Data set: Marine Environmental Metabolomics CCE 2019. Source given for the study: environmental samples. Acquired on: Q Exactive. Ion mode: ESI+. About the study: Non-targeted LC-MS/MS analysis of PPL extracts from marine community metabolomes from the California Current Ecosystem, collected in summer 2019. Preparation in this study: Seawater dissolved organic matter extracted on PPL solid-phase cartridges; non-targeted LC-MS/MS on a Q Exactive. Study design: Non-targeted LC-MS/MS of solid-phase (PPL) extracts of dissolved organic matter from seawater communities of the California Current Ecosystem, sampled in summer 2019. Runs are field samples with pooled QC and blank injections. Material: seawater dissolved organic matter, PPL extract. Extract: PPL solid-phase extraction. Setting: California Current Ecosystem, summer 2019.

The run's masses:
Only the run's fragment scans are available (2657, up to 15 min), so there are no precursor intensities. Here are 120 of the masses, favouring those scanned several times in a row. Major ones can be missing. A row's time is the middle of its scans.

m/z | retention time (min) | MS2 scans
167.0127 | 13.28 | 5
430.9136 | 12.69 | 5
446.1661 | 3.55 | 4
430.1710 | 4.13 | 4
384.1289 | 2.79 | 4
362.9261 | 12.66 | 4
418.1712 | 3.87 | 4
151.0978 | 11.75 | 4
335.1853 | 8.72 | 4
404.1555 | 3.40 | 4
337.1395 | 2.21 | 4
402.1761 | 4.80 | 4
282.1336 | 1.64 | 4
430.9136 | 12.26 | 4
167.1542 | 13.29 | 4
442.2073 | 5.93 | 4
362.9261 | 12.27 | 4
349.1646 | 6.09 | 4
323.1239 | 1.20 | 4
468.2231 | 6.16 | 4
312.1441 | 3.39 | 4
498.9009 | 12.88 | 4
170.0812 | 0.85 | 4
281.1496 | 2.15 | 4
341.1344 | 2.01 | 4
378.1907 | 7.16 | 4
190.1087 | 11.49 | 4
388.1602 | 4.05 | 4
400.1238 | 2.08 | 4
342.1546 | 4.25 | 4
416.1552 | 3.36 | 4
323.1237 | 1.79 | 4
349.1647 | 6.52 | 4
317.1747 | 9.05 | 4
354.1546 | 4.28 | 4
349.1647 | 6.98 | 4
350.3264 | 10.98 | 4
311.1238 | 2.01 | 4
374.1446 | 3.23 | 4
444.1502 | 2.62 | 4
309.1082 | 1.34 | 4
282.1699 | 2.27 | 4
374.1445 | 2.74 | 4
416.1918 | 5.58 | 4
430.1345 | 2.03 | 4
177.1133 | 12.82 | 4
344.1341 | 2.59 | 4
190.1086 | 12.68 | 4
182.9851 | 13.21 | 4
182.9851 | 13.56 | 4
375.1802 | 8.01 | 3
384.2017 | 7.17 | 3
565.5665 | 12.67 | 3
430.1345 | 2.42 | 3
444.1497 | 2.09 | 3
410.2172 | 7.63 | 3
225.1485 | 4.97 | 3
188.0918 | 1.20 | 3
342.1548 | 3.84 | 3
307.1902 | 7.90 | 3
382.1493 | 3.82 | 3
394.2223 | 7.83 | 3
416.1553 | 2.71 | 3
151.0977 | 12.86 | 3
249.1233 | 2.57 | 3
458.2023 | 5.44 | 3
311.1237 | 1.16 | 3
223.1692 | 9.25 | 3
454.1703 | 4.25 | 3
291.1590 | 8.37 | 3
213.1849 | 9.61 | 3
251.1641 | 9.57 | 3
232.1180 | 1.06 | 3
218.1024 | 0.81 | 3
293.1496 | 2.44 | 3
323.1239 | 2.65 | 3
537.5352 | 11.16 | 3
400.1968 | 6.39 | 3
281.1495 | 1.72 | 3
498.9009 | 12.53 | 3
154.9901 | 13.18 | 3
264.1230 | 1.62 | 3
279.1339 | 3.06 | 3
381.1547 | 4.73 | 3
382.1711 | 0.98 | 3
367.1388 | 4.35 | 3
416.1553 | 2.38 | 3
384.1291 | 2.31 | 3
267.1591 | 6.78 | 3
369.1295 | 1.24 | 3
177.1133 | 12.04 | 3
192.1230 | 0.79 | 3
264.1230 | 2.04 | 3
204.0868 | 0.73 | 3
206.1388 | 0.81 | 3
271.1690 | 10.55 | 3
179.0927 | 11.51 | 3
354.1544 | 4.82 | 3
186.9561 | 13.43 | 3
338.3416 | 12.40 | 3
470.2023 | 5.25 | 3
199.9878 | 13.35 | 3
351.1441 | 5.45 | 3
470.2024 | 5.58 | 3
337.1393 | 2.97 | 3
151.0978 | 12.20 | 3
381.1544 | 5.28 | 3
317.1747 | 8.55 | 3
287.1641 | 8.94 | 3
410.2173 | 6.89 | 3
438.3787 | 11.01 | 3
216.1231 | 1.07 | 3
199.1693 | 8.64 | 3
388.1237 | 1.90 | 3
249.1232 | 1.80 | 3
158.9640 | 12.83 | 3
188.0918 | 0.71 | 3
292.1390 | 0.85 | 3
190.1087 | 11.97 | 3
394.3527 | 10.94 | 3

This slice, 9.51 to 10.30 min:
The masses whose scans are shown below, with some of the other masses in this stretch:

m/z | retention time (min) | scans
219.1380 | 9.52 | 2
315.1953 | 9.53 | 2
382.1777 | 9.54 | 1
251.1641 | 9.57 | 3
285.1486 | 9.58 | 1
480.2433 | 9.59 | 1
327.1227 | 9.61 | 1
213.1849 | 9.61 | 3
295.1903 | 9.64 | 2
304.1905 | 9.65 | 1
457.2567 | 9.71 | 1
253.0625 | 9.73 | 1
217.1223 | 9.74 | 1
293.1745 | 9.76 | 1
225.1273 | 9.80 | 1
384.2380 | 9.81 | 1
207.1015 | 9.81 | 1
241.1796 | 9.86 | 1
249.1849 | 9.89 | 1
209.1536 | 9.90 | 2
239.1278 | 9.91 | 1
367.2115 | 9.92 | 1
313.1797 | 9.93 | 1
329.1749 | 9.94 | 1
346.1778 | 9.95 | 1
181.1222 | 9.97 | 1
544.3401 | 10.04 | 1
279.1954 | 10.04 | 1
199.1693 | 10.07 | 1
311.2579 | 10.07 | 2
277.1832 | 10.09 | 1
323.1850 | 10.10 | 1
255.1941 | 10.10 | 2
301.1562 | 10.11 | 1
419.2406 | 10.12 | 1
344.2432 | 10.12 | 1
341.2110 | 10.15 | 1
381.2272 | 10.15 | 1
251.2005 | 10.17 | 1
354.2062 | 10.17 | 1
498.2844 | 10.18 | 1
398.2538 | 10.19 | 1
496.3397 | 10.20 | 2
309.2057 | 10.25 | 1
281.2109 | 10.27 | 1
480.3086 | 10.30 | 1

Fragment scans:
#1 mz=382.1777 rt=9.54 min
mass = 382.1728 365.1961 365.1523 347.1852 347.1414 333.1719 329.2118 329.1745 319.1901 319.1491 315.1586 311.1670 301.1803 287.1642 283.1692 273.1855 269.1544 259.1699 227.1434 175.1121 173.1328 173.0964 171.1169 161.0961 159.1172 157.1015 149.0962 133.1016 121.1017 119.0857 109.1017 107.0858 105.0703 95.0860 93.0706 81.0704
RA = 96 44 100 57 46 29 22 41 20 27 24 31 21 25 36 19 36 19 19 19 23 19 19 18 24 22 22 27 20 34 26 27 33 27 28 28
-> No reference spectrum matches. Formula: undetermined. Neutral losses: NH3 to 365.1523, H2O + NH3 to 347.1414. Small ions: 173.1328 C13H17+, 171.1169 C13H15+, 159.1172 C12H15+, 157.1015 C12H13+, 149.0962 C10H13O+, 121.1017 C9H13+, 119.0857 C9H11+, 109.1017 C8H13+, 107.0858 C8H11+, 105.0703 C8H9+, 95.0860 C7H11+, 93.0706 C7H9+, 81.0704 C6H9+.

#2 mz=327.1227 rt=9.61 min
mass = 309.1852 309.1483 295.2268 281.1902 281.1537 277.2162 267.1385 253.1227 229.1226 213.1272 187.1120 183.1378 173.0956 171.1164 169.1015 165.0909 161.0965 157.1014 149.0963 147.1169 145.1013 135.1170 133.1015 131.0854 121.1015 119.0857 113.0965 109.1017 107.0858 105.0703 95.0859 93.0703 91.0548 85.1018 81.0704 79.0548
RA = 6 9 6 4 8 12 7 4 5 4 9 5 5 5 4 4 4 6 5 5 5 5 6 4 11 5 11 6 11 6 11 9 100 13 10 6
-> Best ion formula, uncertain: C19H19O5+. Confidence 0.82.
Peaks:
- 79.0548 C6H7+
- 81.0704 C6H9+
- 91.0548 C7H7+
- 93.0703 C7H9+
- 95.0859 C7H11+
- 105.0703 C8H9+
- 107.0858 C8H11+
- 109.1017 C8H13+
- 113.0965 C7H13O+
- 119.0857 C9H11+
- 121.1015 C9H13+
- 131.0854 C10H11+
- 147.1169 C11H15+
- 149.0963 C10H13O+
- 157.1014 C12H13+
- 161.0965 C11H13O+
- 165.0909 C10H13O2+
- 169.1015 C13H13+
- 171.1164 C13H15+
- 173.0956 C12H13O+
- 187.1120 C13H15O+
- 213.1272 C15H17O+
- 229.1226 C15H17O2+
- 253.1227 C17H17O2+

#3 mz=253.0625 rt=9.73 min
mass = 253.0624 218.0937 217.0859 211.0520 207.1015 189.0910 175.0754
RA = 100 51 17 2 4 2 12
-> Ion C13H14ClO3+, likely [M+H]+ of C13H13ClO3; structure open. Confidence 0.75.
Peaks:
- 175.0754 C11H11O2+
- 189.0910 C12H13O2+
- 211.0520 C11H12ClO2+
- 217.0859 C13H13O3+
- 218.0937 C13H14O3+•
- 253.0624 C13H14ClO3+ precursor

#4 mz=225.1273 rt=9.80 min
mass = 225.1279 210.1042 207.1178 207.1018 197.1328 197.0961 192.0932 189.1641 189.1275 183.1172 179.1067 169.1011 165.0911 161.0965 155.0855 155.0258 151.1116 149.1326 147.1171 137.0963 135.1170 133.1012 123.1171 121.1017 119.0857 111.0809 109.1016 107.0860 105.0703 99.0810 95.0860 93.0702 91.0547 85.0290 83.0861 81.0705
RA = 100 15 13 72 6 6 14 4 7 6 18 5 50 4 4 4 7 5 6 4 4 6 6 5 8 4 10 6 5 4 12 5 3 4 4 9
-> Ion formula C16H17O+; adduct and structure open.

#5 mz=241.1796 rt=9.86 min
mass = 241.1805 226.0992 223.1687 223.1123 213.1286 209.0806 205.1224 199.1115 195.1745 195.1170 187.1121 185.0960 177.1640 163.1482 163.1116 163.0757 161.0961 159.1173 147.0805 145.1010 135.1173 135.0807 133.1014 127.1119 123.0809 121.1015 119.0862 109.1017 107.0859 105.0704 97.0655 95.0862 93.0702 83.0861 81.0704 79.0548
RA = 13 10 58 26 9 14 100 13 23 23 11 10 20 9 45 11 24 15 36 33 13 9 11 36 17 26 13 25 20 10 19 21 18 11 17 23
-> Ion formula C14H25O3+; adduct and structure open. Confidence 0.96.
Peaks:
- 79.0548 C6H7+
- 81.0704 C6H9+
- 83.0861 C6H11+
- 93.0702 C7H9+
- 95.0862 C7H11+
- 97.0655 C6H9O+
- 105.0704 C8H9+
- 107.0859 C8H11+
- 109.1017 C8H13+
- 119.0862 C9H11+
- 121.1015 C9H13+
- 123.0809 C8H11O+
- 127.1119 C8H15O+
- 135.1173 C10H15+
- 159.1173 C12H15+
- 161.0961 C11H13O+
- 163.1116 C11H15O+
- 163.1482 C12H19+
- 177.1640 C13H21+
- 195.1745 C13H23O+
- 241.1805 C14H25O3+ precursor

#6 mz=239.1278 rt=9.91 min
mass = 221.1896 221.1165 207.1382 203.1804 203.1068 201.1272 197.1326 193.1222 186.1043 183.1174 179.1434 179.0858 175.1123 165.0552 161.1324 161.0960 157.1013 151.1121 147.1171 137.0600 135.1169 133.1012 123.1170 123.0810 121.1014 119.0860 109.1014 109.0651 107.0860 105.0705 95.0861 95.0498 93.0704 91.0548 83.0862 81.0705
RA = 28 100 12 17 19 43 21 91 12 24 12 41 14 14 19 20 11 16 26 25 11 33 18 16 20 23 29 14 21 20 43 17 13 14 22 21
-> Ion C13H19O4+, likely [M+H]+ of C13H18O4; structure open. Confidence 0.95.
Peaks:
- 81.0705 C6H9+
- 83.0862 C6H11+
- 91.0548 C7H7+
- 93.0704 C7H9+
- 95.0498 C6H7O+
- 95.0861 C7H11+
- 105.0705 C8H9+
- 107.0860 C8H11+
- 109.0651 C7H9O+
- 109.1014 C8H13+
- 119.0860 C9H11+
- 121.1014 C9H13+
- 123.0810 C8H11O+
- 123.1170 C9H15+
- 135.1169 C10H15+
- 137.0600 C8H9O2+
- 147.1171 C11H15+
- 151.1121 C10H15O+
- 157.1013 C12H13+
- 161.0960 C11H13O+
- 161.1324 C12H17+
- 165.0552 C9H9O3+
- 175.1123 C12H15O+
- 186.1043 C13H14O+•
- 193.1222 C12H17O2+
- 203.1068 C13H15O2+

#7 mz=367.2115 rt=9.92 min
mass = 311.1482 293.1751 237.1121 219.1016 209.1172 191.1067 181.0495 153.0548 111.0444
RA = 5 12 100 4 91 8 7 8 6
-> Ion C20H31O6+, likely [M+H]+ of C20H30O6; structure open. Confidence 0.81.
Peaks:
- 111.0444 C6H7O2+
- 153.0548 C8H9O3+
- 181.0495 C9H9O4+
- 191.1067 C12H15O2+
- 209.1172 C12H17O3+
- 219.1016 C13H15O3+
- 237.1121 C13H17O4+
- 293.1751 C17H25O4+

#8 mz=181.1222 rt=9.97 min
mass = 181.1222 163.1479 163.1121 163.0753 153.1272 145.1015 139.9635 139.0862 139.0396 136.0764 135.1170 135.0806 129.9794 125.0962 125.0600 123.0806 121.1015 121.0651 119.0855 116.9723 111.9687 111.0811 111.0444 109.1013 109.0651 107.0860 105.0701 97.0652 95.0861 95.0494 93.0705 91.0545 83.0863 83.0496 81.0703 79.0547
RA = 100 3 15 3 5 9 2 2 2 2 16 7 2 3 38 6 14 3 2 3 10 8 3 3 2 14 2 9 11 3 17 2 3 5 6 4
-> Ion formula C11H17O2+; adduct and structure open. A better scan would help confirm this. Confidence 0.98.
Peaks:
- 79.0547 C6H7+
- 81.0703 C6H9+
- 83.0496 C5H7O+
- 83.0863 C6H11+
- 91.0545 C7H7+
- 93.0705 C7H9+
- 95.0494 C6H7O+
- 95.0861 C7H11+
- 97.0652 C6H9O+
- 105.0701 C8H9+
- 107.0860 C8H11+
- 109.0651 C7H9O+
- 109.1013 C8H13+
- 111.0444 C6H7O2+
- 111.0811 C7H11O+
- 119.0855 C9H11+
- 121.0651 C8H9O+
- 121.1015 C9H13+
- 123.0806 C8H11O+
- 125.0600 C7H9O2+
- 125.0962 C8H13O+
- 135.0806 C9H11O+
- 135.1170 C10H15+
- 153.1272 C10H17O+
- 163.1121 C11H15O+
- 181.1222 C11H17O2+ precursor

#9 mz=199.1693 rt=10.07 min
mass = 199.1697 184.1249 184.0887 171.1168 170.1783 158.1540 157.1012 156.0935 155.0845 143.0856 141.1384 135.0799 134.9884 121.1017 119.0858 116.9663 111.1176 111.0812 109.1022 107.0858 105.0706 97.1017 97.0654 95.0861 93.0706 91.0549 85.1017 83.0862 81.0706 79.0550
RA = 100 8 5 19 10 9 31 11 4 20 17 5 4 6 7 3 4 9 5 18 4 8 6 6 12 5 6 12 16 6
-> Ion C12H23O2+, likely [M+H]+ of C12H22O2; structure open.

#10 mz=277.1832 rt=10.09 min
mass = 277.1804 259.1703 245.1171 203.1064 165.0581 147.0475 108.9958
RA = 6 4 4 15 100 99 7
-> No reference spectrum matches. Tentative formulas, best first: C14H29O3S+ 0.73. Top candidate: [M+H]+ of C14H28O3S. Assuming C14H29O3S+: peaks explained: 165.0581 C6H13O3S+, 147.0475 C6H11O2S+, 108.9958 C2H5O3S+.

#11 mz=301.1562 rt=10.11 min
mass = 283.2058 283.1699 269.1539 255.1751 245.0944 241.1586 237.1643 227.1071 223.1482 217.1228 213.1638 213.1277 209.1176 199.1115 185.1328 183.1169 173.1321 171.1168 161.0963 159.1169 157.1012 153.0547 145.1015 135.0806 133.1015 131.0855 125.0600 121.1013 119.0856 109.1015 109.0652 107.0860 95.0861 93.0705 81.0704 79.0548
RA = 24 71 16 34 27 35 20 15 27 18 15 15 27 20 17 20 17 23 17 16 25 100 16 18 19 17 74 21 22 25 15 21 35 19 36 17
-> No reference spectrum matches. Formula: undetermined. Neutral losses: C4H8 to 245.0944. Small ions: 171.1168 C13H15+, 159.1169 C12H15+, 157.1012 C12H13+, 153.0547 C8H9O3+, 135.0806 C9H11O+, 131.0855 C10H11+, 125.0600 C7H9O2+, 121.1013 C9H13+, 119.0856 C9H11+, 109.1015 C8H13+, 109.0652 C7H9O+, 107.0860 C8H11+, 95.0861 C7H11+, 93.0705 C7H9+, 81.0704 C6H9+, 79.0548 C6H7+.

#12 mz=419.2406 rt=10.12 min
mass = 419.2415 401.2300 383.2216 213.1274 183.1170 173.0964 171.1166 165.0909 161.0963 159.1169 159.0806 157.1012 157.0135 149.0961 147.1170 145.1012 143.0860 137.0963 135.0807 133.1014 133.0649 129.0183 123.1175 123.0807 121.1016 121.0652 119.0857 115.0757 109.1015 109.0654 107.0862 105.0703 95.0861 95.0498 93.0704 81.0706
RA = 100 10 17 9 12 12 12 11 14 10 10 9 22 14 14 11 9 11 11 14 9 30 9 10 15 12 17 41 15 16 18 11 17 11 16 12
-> Best ion formula, uncertain: C22H36NaO6+. Confidence 0.60.
Peaks:
- 81.0706 C6H9+
- 93.0704 C7H9+
- 95.0498 C6H7O+
- 95.0861 C7H11+
- 105.0703 C8H9+
- 107.0862 C8H11+
- 109.0654 C7H9O+
- 109.1015 C8H13+
- 115.0757 C6H11O2+
- 119.0857 C9H11+
- 121.0652 C8H9O+
- 121.1016 C9H13+
- 123.0807 C8H11O+
- 123.1175 C9H15+
- 129.0183 C5H5O4+
- 133.0649 C9H9O+
- 135.0807 C9H11O+
- 137.0963 C9H13O+
- 143.0860 C11H11+
- 147.1170 C11H15+
- 149.0961 C10H13O+
- 157.0135 C6H5O5+
- 157.1012 C12H13+
- 159.0806 C11H11O+
- 159.1169 C12H15+
- 161.0963 C11H13O+
- 165.0909 C10H13O2+
- 171.1166 C13H15+
- 173.0964 C12H13O+
- 183.1170 C14H15+
- 213.1274 C15H17O+
- 401.2300 C22H34NaO5+
- 419.2415 C22H36NaO6+ precursor

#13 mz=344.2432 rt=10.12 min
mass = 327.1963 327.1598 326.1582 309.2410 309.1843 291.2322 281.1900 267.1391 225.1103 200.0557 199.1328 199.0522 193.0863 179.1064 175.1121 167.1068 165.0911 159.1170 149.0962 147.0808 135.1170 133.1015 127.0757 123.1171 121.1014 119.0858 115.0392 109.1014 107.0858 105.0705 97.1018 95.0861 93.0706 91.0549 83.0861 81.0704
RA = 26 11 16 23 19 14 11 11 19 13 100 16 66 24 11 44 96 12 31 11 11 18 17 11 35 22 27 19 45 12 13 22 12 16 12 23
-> Best ion formula, uncertain: C18H34NO5+. Confidence 0.84.
Peaks:
- 81.0704 C6H9+
- 83.0861 C6H11+
- 91.0549 C7H7+
- 93.0706 C7H9+
- 95.0861 C7H11+
- 97.1018 C7H13+
- 105.0705 C8H9+
- 107.0858 C8H11+
- 109.1014 C8H13+
- 115.0392 C5H7O3+
- 119.0858 C9H11+
- 121.1014 C9H13+
- 123.1171 C9H15+
- 127.0757 C7H11O2+
- 135.1170 C10H15+
- 147.0808 C10H11O+
- 149.0962 C10H13O+
- 159.1170 C12H15+
- 165.0911 C10H13O2+
- 167.1068 C10H15O2+
- 175.1121 C12H15O+
- 179.1064 C11H15O2+
- 199.1328 C11H19O3+

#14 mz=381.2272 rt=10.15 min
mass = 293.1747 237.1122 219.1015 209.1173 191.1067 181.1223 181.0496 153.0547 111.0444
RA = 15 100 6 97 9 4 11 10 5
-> Ion formula C21H33O6+; adduct and structure open. A better scan would help confirm this. Confidence 0.95.
Peaks:
- 111.0444 C6H7O2+
- 153.0547 C8H9O3+
- 181.0496 C9H9O4+
- 181.1223 C11H17O2+
- 191.1067 C12H15O2+
- 209.1173 C12H17O3+
- 219.1015 C13H15O3+
- 237.1122 C13H17O4+
- 293.1747 C17H25O4+

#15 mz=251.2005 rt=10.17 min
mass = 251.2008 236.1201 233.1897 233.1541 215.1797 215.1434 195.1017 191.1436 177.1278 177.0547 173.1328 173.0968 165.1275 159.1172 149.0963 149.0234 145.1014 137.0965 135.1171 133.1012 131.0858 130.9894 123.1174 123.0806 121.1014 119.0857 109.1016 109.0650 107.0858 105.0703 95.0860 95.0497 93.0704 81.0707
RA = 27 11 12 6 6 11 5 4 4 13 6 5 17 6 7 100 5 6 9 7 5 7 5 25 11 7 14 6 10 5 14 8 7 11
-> Ion formula C16H27O2+; adduct and structure open.

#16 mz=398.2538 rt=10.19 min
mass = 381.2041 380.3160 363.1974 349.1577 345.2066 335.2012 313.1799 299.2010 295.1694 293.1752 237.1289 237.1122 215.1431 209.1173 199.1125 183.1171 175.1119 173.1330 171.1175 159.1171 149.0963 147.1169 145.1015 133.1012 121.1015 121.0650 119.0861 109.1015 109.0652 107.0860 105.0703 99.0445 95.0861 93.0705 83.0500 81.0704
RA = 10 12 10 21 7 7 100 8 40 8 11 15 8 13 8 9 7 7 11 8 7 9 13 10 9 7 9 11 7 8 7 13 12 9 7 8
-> Ion C21H36NO6+, likely [M+NH4]+ of C21H32O6; structure open. Confidence 0.70.
Peaks:
- 81.0704 C6H9+
- 83.0500 C5H7O+
- 93.0705 C7H9+
- 95.0861 C7H11+
- 99.0445 C5H7O2+
- 105.0703 C8H9+
- 107.0860 C8H11+
- 109.0652 C7H9O+
- 109.1015 C8H13+
- 119.0861 C9H11+
- 121.0650 C8H9O+
- 121.1015 C9H13+
- 147.1169 C11H15+
- 149.0963 C10H13O+
- 159.1171 C12H15+
- 171.1175 C13H15+
- 173.1330 C13H17+
- 175.1119 C12H15O+
- 183.1171 C14H15+
- 199.1125 C14H15O+
- 209.1173 C12H17O3+
- 215.1431 C15H19O+
- 237.1122 C13H17O4+
- 293.1752 C17H25O4+
- 295.1694 C20H23O2+
- 299.2010 C20H27O2+
- 313.1799 C20H25O3+
- 345.2066 C21H29O4+

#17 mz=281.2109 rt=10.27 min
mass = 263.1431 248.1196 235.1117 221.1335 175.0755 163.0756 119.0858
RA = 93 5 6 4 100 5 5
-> Best ion formula, uncertain: C17H29O3+. A better scan would help confirm this. Some main peaks are unassigned, so the spectrum may be mixed.

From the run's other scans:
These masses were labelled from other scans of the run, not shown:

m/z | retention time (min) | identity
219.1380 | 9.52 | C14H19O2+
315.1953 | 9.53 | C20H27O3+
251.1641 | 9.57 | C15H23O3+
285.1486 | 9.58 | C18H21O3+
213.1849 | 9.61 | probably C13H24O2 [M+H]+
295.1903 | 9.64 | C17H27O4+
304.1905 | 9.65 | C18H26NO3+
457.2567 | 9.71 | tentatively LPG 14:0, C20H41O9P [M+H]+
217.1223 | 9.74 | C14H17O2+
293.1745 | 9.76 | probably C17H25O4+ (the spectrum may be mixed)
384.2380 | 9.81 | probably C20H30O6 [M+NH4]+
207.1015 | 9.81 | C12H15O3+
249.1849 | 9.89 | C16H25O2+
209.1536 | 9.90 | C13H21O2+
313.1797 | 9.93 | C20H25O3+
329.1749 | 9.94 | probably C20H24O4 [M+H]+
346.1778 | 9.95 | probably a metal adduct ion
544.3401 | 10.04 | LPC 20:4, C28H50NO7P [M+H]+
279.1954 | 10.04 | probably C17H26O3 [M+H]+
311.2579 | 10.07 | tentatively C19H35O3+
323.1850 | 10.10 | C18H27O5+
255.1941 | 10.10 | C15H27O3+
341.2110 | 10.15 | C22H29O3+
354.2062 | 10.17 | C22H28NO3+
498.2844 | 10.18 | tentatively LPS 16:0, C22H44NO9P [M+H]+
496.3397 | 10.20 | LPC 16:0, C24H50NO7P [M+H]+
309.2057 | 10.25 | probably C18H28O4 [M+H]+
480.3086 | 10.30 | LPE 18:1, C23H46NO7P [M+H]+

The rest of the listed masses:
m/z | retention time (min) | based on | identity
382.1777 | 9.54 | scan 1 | unlabelled
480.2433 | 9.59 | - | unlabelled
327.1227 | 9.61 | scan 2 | tentatively C19H19O5+
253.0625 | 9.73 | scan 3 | probably C13H13ClO3 [M+H]+
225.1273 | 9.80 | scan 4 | probably C16H17O+
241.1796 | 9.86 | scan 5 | C14H25O3+
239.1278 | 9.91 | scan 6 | probably C13H18O4 [M+H]+
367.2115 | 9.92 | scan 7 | probably C20H30O6 [M+H]+
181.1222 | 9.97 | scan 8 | probably C11H17O2+
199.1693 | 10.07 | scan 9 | probably C12H22O2 [M+H]+
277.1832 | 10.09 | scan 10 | unlabelled
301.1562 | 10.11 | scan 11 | unlabelled
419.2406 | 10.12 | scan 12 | tentatively C22H36NaO6+
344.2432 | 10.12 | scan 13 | tentatively C18H34NO5+
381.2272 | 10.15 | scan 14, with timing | probably [M+H]+ of the molecule that gives 398.2538 (C21H32O6)
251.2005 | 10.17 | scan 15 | probably C16H27O2+
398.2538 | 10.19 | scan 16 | probably C21H32O6 [M+NH4]+
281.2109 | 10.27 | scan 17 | tentatively C17H29O3+ (the spectrum may be mixed)

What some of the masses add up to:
- At 10.19 min, 2 masses probably come from one molecule, C21H32O6: 398.2538 [M+NH4]+ and 381.2272 [M+H]+.